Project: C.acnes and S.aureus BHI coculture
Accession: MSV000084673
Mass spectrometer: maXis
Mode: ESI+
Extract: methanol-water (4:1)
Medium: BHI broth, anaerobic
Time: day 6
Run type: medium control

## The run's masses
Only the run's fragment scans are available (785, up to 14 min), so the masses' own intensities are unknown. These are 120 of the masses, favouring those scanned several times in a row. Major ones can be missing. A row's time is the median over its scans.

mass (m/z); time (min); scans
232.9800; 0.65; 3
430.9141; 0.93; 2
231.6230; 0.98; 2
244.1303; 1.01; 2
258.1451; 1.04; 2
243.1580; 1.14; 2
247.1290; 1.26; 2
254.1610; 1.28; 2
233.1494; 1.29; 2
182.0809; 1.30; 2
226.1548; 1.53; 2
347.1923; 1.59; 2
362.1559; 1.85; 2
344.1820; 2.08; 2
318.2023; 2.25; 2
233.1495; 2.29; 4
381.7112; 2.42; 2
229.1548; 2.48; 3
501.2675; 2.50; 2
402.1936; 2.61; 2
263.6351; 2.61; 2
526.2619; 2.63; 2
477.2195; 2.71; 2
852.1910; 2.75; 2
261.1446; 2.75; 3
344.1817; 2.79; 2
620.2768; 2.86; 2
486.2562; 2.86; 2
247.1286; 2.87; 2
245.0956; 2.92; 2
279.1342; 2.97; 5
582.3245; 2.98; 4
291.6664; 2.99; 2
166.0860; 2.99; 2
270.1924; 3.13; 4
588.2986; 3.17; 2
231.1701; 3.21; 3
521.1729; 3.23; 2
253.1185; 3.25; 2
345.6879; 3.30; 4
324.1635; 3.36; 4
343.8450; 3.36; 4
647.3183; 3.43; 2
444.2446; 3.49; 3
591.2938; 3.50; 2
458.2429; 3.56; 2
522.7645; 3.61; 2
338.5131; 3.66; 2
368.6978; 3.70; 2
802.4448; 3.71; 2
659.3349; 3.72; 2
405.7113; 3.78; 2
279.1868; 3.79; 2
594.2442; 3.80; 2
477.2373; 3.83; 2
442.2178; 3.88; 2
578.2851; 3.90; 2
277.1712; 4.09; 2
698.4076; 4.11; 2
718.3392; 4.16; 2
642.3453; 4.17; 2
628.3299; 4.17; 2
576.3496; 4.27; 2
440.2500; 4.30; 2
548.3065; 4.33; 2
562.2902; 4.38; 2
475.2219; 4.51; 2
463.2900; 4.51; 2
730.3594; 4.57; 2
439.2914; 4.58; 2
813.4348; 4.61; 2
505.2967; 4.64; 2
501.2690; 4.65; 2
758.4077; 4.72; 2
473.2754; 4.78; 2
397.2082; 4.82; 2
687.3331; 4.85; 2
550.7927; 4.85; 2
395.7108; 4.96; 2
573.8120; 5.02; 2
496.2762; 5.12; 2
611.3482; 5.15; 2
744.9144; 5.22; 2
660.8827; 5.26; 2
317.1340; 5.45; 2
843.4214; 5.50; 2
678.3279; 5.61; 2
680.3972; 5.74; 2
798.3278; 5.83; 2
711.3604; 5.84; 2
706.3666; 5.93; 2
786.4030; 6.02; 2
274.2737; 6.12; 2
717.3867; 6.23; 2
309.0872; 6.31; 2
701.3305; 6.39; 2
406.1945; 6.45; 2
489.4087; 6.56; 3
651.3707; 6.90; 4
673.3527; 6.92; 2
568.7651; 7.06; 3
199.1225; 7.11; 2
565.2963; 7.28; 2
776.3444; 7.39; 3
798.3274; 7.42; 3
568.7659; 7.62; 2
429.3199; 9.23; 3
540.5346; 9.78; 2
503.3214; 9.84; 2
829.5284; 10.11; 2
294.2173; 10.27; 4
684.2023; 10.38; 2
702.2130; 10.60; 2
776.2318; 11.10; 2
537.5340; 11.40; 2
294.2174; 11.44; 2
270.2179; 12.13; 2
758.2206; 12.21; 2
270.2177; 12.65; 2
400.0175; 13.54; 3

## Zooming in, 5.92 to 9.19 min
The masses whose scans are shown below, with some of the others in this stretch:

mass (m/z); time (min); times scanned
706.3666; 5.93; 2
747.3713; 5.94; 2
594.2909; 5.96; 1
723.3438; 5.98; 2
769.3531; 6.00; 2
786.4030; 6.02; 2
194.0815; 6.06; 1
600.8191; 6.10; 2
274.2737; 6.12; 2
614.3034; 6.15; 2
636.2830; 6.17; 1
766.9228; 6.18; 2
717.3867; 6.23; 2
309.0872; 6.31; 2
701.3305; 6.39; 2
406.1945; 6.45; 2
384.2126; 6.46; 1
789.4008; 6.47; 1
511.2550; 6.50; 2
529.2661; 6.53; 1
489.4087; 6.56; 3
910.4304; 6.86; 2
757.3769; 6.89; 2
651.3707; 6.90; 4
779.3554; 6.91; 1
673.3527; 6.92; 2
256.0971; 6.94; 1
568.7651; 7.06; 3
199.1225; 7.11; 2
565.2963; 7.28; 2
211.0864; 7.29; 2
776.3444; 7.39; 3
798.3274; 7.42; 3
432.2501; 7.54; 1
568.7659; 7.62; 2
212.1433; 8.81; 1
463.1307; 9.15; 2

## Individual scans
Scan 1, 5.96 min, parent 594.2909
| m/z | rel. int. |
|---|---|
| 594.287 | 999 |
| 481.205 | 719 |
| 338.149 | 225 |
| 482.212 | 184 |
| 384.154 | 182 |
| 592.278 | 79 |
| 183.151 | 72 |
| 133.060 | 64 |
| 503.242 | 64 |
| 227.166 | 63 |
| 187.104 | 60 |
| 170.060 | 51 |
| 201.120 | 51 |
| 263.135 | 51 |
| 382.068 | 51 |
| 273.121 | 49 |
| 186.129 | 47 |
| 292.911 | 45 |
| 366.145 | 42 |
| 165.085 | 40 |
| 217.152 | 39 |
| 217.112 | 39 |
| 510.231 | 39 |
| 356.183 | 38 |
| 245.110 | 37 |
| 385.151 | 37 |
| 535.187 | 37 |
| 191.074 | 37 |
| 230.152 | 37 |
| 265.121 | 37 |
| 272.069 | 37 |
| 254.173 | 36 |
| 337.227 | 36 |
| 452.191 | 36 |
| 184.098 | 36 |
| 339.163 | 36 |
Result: Tentative composition C29H41N5NaO7+. A better scan would help confirm this.
Assigned peaks: 133.060 = C4H9N2O3+ | 170.060 = C11H8NO+ | 201.120 = C7H18N2NaO3+ | 245.110 = C8H18N2NaO5+ | 263.135 = C12H20N2NaO3+ | 265.121 = C18H17O2+ | 272.069 = C18H10NO2+ | 337.227 = C22H29N2O+ | 385.151 = C22H22N2NaO3+ | 594.287 = precursor

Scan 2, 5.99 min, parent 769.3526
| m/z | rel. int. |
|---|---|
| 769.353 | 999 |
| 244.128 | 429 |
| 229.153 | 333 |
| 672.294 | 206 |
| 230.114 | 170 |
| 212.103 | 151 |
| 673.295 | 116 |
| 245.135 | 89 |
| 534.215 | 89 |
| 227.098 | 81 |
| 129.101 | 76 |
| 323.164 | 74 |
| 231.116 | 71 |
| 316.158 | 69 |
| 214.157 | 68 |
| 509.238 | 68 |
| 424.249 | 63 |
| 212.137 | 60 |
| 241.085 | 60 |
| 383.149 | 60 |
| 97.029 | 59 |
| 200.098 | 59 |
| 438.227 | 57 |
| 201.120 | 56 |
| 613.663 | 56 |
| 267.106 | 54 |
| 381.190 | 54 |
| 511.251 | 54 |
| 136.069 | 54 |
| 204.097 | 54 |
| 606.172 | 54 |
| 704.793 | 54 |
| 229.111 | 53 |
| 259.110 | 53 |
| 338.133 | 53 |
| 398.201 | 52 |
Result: Likely formula C39H50N6O9 ([M+Na]+, ion C39H50N6NaO9+). Another ion of the same compound would help confirm this.
Assigned peaks: 97.029 = C5H5O2+ | 129.101 = C6H13N2O+ | 201.120 = C7H18N2NaO3+ | 204.097 = C7H14N3O4+ | 212.103 = C12H15NNaO+ | 214.157 = C15H20N+ | 229.153 = C11H21N2O3+ | 230.114 = C12H17NNaO2+ | 241.085 = C15H13O3+ | 244.128 = C10H18N3O4+ | 259.110 = C19H15O+ | 338.133 = C15H20N3O6+ | 769.353 = precursor

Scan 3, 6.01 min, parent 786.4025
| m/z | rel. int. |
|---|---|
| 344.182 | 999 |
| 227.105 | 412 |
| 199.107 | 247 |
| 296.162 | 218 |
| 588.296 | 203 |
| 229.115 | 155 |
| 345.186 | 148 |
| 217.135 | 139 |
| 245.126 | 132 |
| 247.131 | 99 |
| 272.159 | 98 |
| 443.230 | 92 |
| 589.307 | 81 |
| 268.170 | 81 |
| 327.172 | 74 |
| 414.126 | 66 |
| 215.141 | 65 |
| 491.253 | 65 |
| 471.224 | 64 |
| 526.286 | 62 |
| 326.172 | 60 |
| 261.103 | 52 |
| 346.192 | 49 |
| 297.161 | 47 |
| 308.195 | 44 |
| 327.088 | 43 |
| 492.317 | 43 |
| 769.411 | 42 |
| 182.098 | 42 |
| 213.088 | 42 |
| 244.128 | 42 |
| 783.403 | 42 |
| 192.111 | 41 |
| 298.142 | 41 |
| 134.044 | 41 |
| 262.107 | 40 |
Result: Likely formula C38H55N7O11 ([M+H]+, ion C38H56N7O11+).
Assigned peaks: 134.044 = C4H8NO4+ | 192.111 = C10H14N3O+ | 199.107 = C9H15N2O3+ | 213.088 = C10H9N6+ | 229.115 = C8H15N5O3+• | 245.126 = C14H17N2O2+ | 247.131 = C15H19O3+ | 261.103 = C5H17N4O8+ | 272.159 = C12H22N3O4+ | 298.142 = C18H20NO3+ | 308.195 = C16H26N3O3+ | 326.172 = C16H20N7O+ | 344.182 = C16H22N7O2+ | 346.192 = C10H28N5O8+ | 443.230 = C28H31N2O3+ | 491.253 = C29H35N2O5+ | 588.296 = C24H42N7O10+

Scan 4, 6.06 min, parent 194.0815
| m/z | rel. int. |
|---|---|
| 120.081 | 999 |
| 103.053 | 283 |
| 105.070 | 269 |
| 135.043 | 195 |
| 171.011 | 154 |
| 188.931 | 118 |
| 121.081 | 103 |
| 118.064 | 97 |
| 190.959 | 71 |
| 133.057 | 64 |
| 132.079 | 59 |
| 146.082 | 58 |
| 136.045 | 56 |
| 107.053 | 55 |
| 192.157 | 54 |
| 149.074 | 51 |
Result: [M+H]+ of C10H11NO3; best candidate, uncertain: N-Formyl-phenylalanine, O=CNC(Cc1ccccc1)C(=O)O. A better scan would help confirm this.
Assigned peaks: 103.053 = C8H7+ loss of C2H5NO3 | 105.070 = C8H9+ loss of C2H3NO3 | 118.064 = C8H8N+ loss of C2H4O3 | 120.081 = C8H10N+ loss of C2H2O3 | 135.043 = C8H7O2+ loss of C2H5NO
Ranked candidates for C10H11NO3 [M+H]+: N-Formyl-phenylalanine, O=CNC(Cc1ccccc1)C(=O)O 0.69 | not listed 0.31

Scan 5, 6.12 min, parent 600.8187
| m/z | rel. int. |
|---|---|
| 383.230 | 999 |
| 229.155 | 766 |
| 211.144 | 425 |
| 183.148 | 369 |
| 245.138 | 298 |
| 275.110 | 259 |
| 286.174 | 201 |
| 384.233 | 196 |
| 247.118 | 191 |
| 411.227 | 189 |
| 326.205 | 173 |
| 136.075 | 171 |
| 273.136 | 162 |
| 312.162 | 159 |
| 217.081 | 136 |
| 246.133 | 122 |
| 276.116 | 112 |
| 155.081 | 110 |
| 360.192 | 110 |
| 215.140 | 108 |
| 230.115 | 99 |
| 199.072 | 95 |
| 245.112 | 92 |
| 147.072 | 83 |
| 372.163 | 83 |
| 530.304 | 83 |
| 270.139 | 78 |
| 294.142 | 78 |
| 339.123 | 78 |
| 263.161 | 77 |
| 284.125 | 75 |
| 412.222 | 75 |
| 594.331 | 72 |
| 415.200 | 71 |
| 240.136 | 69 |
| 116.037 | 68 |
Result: Small ions: 136.075 C8H10NO+.

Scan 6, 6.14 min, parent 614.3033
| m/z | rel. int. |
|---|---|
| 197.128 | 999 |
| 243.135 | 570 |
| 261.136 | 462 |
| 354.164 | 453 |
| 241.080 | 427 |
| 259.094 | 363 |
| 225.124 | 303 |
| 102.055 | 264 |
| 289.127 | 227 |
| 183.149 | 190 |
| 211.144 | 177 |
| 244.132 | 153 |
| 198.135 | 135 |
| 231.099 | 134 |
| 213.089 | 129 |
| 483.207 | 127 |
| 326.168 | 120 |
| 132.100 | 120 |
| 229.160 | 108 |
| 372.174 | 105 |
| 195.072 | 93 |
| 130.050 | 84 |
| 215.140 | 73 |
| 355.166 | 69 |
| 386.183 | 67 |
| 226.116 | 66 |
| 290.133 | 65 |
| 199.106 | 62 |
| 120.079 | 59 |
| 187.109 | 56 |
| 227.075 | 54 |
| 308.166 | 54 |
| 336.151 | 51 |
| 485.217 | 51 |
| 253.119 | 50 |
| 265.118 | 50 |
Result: Tentative composition C27H44N5O11+. A better scan would help confirm this.
Assigned peaks: 102.055 = C4H8NO2+ | 120.079 = C8H10N+ | 130.050 = C5H8NO3+ | 183.149 = C10H19N2O+ | 195.072 = C4H11N4O5+ | 197.128 = C10H17N2O2+ | 213.089 = C12H11N3O+• | 225.124 = C14H15N3+• | 227.075 = C7H15O8+ | 231.099 = C12H13N3O2+• | 241.080 = C10H13N2O5+ | 243.135 = C14H17N3O+• | 244.132 = C15H18NO2+ | 261.136 = C15H19NO3+• | 265.118 = C13H17N2O4+ | 336.151 = C11H22N5O7+ | 354.164 = C16H24N3O6+ | 372.174 = C16H26N3O7+ | 483.207 = C21H31N4O9+

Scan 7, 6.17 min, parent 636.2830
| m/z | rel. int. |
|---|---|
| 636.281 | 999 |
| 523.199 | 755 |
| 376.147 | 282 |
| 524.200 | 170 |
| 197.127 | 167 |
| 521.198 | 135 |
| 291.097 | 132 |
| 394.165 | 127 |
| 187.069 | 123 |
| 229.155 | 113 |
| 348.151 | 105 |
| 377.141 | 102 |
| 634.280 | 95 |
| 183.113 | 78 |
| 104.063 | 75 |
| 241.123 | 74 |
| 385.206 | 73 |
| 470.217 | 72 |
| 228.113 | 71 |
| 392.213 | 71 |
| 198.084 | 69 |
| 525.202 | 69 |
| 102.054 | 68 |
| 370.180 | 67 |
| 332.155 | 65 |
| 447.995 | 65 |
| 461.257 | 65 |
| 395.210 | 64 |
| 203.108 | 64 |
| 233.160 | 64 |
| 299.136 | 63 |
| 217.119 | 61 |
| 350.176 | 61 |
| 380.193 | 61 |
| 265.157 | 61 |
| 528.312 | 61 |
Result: Tentative composition C27H43N5NaO11+. Another ion of the same compound would help confirm this.
Assigned peaks: 102.054 = C4H8NO2+ | 197.127 = C10H17N2O2+ | 198.084 = C6H13N3NaO3+ | 217.119 = C12H18NaO2+ | 229.155 = C14H22NaO+ | 233.160 = C9H21N4O3+ | 265.157 = C19H21O+ | 350.176 = C13H29NNaO8+ | 380.193 = C20H27N3NaO3+ | 394.165 = C14H29NNaO10+ | 395.210 = C13H32N4NaO8+ | 636.281 = precursor

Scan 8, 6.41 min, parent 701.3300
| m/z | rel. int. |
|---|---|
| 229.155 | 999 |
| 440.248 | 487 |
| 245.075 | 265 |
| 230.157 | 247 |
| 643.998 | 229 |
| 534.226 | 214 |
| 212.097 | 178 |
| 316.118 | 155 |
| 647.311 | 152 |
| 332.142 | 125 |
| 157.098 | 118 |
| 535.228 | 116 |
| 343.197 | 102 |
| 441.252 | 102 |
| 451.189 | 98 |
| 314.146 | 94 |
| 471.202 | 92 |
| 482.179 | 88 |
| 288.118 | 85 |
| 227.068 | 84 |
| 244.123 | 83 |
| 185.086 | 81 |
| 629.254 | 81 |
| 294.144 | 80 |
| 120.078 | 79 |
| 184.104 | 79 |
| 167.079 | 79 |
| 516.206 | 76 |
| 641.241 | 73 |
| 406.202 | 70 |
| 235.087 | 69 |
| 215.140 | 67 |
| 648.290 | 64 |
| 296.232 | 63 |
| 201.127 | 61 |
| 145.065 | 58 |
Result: Candidate ion formulas, none certain: C40H44F3N4O4+ 0.57. The first would be C40H43F3N4O4 as [M+H]+. If C40H44F3N4O4+: fragments: 245.075 C18H10F+, 244.123 C14H15FN3+, 229.155 C11H21N2O3+, 212.097 C10H12F2N3+, 167.079 C6H10F3N2+.

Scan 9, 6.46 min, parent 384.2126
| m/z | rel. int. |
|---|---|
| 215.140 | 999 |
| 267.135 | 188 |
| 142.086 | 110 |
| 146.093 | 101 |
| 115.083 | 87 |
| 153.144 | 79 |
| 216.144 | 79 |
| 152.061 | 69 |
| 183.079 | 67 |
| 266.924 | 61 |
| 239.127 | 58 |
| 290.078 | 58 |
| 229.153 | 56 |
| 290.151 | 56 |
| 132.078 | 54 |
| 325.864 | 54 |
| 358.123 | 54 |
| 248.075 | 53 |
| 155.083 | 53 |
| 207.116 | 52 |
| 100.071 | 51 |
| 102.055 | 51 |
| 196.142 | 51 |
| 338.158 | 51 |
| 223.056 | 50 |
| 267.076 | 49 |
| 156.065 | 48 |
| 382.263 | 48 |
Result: Likely formula C18H29N3O6 ([M+H]+, ion C18H30N3O6+). A better scan would help confirm this.
Assigned peaks: 102.055 = C4H8NO2+ | 142.086 = C7H12NO2+ | 156.065 = C7H10NO3+ | 183.079 = C13H11O+ | 207.116 = C16H15+ | 215.140 = C13H17N3+• | 229.153 = C11H21N2O3+ | 239.127 = C13H19O4+ | 267.135 = C16H17N3O+• | 338.158 = C17H24NO6+ loss of CH6N2

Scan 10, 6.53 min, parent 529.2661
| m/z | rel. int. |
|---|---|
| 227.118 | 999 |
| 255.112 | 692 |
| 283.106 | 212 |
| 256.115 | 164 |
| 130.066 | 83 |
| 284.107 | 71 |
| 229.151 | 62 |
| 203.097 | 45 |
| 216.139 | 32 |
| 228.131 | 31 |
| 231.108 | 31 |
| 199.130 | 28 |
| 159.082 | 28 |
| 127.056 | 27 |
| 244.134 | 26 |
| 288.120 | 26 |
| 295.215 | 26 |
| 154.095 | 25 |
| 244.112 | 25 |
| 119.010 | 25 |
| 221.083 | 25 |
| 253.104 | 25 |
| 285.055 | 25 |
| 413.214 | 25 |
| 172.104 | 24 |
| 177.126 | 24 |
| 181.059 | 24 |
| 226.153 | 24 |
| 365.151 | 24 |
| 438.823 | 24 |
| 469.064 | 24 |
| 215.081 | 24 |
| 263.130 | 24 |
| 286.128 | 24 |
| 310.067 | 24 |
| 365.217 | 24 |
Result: Tentative composition C27H37N4O7+. Another ion of the same compound would help confirm this.
Assigned peaks: 227.118 = C14H15N2O+ | 255.112 = C15H15N2O2+ | 283.106 = C16H15N2O3+ | 284.107 = C20H14NO+

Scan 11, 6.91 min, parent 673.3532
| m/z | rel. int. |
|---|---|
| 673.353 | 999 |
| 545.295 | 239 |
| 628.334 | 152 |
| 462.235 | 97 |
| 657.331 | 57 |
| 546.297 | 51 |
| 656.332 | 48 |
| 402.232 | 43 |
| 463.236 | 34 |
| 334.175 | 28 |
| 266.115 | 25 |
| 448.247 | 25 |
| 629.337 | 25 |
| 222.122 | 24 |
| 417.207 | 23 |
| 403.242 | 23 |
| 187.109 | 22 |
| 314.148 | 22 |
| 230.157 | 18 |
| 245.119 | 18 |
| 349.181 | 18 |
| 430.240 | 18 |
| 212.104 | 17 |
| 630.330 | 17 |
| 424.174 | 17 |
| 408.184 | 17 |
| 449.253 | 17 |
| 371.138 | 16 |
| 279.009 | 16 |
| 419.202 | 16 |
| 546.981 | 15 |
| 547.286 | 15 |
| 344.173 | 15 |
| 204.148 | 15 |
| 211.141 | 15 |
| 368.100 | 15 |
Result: Likely formula C31H50N6O9 ([M+Na]+, ion C31H50N6NaO9+).
Assigned peaks: 187.109 = C11H16NaO+ | 204.148 = C12H18N3+ | 211.141 = C9H20N2NaO2+ | 230.157 = C7H21N5NaO2+ | 314.148 = C17H20N3O3+ | 402.232 = C17H32N5O6+ | 408.184 = C16H27N5NaO6+ | 448.247 = C28H34NO4+ | 545.295 = C28H41N4O7+ | 657.331 = C31H48N5NaO9+• | 673.353 = precursor

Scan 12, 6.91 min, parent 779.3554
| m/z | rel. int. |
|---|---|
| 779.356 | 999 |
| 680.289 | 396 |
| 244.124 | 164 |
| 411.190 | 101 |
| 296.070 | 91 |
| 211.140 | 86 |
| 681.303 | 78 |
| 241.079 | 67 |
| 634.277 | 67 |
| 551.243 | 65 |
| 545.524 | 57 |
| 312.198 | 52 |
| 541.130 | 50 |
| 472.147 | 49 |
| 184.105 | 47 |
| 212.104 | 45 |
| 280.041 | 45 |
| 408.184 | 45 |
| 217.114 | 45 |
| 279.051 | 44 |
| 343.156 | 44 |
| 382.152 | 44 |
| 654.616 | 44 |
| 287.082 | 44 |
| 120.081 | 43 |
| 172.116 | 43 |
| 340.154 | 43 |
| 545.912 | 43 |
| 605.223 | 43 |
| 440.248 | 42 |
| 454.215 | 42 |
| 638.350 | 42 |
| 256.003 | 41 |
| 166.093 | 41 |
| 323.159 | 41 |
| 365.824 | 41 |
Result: Tentative composition C37H52N6NaO11+. Another ion of the same compound would help confirm this.
Assigned peaks: 120.081 = C8H10N+ | 184.105 = C6H15N3NaO2+ | 217.114 = C7H18N2NaO4+ | 244.124 = C5H18N5O6+ | 256.003 = C4H6N3O10+ | 343.156 = C9H23N6O8+ | 541.130 = C23H21N6O10+ | 779.356 = precursor

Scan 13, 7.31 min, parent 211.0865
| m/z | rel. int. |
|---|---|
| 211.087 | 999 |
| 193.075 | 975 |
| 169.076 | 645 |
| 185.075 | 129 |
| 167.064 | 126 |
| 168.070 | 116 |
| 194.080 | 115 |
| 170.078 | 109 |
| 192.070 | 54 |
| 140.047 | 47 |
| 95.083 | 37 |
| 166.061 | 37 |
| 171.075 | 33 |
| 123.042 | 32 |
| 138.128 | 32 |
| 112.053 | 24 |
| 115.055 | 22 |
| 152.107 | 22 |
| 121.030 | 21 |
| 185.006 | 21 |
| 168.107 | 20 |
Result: Tentative composition C13H11N2O+. This spectrum alone may not be enough to confirm it.

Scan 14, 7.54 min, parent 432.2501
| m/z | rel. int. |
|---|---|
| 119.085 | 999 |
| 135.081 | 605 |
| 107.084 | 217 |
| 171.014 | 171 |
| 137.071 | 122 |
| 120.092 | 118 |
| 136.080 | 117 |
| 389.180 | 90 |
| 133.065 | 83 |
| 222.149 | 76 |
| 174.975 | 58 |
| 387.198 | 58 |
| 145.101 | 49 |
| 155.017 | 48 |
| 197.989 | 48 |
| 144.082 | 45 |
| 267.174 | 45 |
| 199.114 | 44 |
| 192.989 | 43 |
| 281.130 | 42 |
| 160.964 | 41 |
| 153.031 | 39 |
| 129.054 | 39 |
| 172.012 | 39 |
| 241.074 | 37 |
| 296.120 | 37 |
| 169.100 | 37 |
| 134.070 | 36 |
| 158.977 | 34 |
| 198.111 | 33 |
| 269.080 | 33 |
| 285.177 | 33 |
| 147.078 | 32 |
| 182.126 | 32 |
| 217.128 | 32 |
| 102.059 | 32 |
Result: Small ions: 137.071 C7H9N2O+, 135.081 C9H11O+, 119.085 C9H11+.

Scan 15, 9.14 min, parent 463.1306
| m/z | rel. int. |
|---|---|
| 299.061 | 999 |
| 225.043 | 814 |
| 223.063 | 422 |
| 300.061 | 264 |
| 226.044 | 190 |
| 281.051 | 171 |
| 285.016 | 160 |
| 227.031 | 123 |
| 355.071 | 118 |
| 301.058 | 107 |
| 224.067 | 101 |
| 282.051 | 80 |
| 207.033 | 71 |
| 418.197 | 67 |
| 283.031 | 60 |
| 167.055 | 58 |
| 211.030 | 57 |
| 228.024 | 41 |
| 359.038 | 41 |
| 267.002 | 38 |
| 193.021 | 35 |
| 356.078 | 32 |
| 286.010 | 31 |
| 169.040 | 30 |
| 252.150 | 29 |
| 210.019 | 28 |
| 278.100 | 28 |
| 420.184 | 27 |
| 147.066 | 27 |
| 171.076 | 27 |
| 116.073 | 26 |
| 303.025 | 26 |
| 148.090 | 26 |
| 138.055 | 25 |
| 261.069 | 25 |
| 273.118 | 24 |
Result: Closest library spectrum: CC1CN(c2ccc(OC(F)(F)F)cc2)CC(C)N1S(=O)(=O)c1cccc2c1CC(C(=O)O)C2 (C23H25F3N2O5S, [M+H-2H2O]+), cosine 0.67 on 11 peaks; too weak to name it.

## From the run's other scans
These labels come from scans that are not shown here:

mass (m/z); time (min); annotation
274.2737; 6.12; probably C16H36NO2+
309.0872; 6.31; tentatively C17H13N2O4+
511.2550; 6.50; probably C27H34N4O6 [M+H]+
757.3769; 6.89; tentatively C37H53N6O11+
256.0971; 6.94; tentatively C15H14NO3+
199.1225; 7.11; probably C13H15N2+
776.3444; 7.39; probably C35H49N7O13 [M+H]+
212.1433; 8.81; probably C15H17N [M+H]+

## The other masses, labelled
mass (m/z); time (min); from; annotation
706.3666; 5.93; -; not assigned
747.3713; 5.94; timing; probably [M+H]+ of the molecule that gives 769.3531 (C39H50N6O9)
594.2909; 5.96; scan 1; tentatively C29H41N5NaO7+
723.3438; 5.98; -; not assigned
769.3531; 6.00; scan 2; probably C39H50N6O9 [M+Na]+
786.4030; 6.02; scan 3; probably C38H55N7O11 [M+H]+
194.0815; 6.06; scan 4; tentatively N-Formyl-phenylalanine, C10H11NO3 [M+H]+
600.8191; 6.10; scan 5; not assigned
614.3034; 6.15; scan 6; tentatively C27H44N5O11+
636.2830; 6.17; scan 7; tentatively C27H43N5NaO11+
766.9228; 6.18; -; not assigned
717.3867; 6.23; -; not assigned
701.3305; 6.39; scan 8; not assigned
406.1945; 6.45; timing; probably [M+Na]+ of the molecule that gives 384.2126 (C18H29N3O6)
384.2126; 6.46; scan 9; probably C18H29N3O6 [M+H]+
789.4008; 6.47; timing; probably [2M+Na]+ of the molecule that gives 384.2126 (C18H29N3O6)
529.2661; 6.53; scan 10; tentatively C27H37N4O7+
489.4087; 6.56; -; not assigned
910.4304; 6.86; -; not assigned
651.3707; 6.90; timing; probably [M+H]+ of the molecule that gives 673.3527 (C31H50N6O9)
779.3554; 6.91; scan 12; tentatively C37H52N6NaO11+
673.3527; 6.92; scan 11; probably C31H50N6O9 [M+Na]+
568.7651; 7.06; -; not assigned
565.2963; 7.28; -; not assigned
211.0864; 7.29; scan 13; tentatively C13H11N2O+
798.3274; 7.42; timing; probably [M+Na]+ of the molecule that gives 776.3444 (C35H49N7O13)
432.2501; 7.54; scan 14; not assigned
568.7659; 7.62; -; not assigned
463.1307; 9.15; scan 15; not assigned

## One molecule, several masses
- At 6.00 min, 2 masses probably come from one molecule, C39H50N6O9: 769.3531 [M+Na]+ and 747.3713 [M+H]+.
- At 6.46 min, 3 masses probably come from one molecule, C18H29N3O6: 384.2126 [M+H]+, 406.1945 [M+Na]+ and 789.4008 [2M+Na]+.
- At 6.92 min, 2 masses probably come from one molecule, C31H50N6O9: 673.3527 [M+Na]+ and 651.3707 [M+H]+.
- At 7.39 min, 2 masses probably come from one molecule, C35H49N7O13: 776.3444 [M+H]+ and 798.3274 [M+Na]+.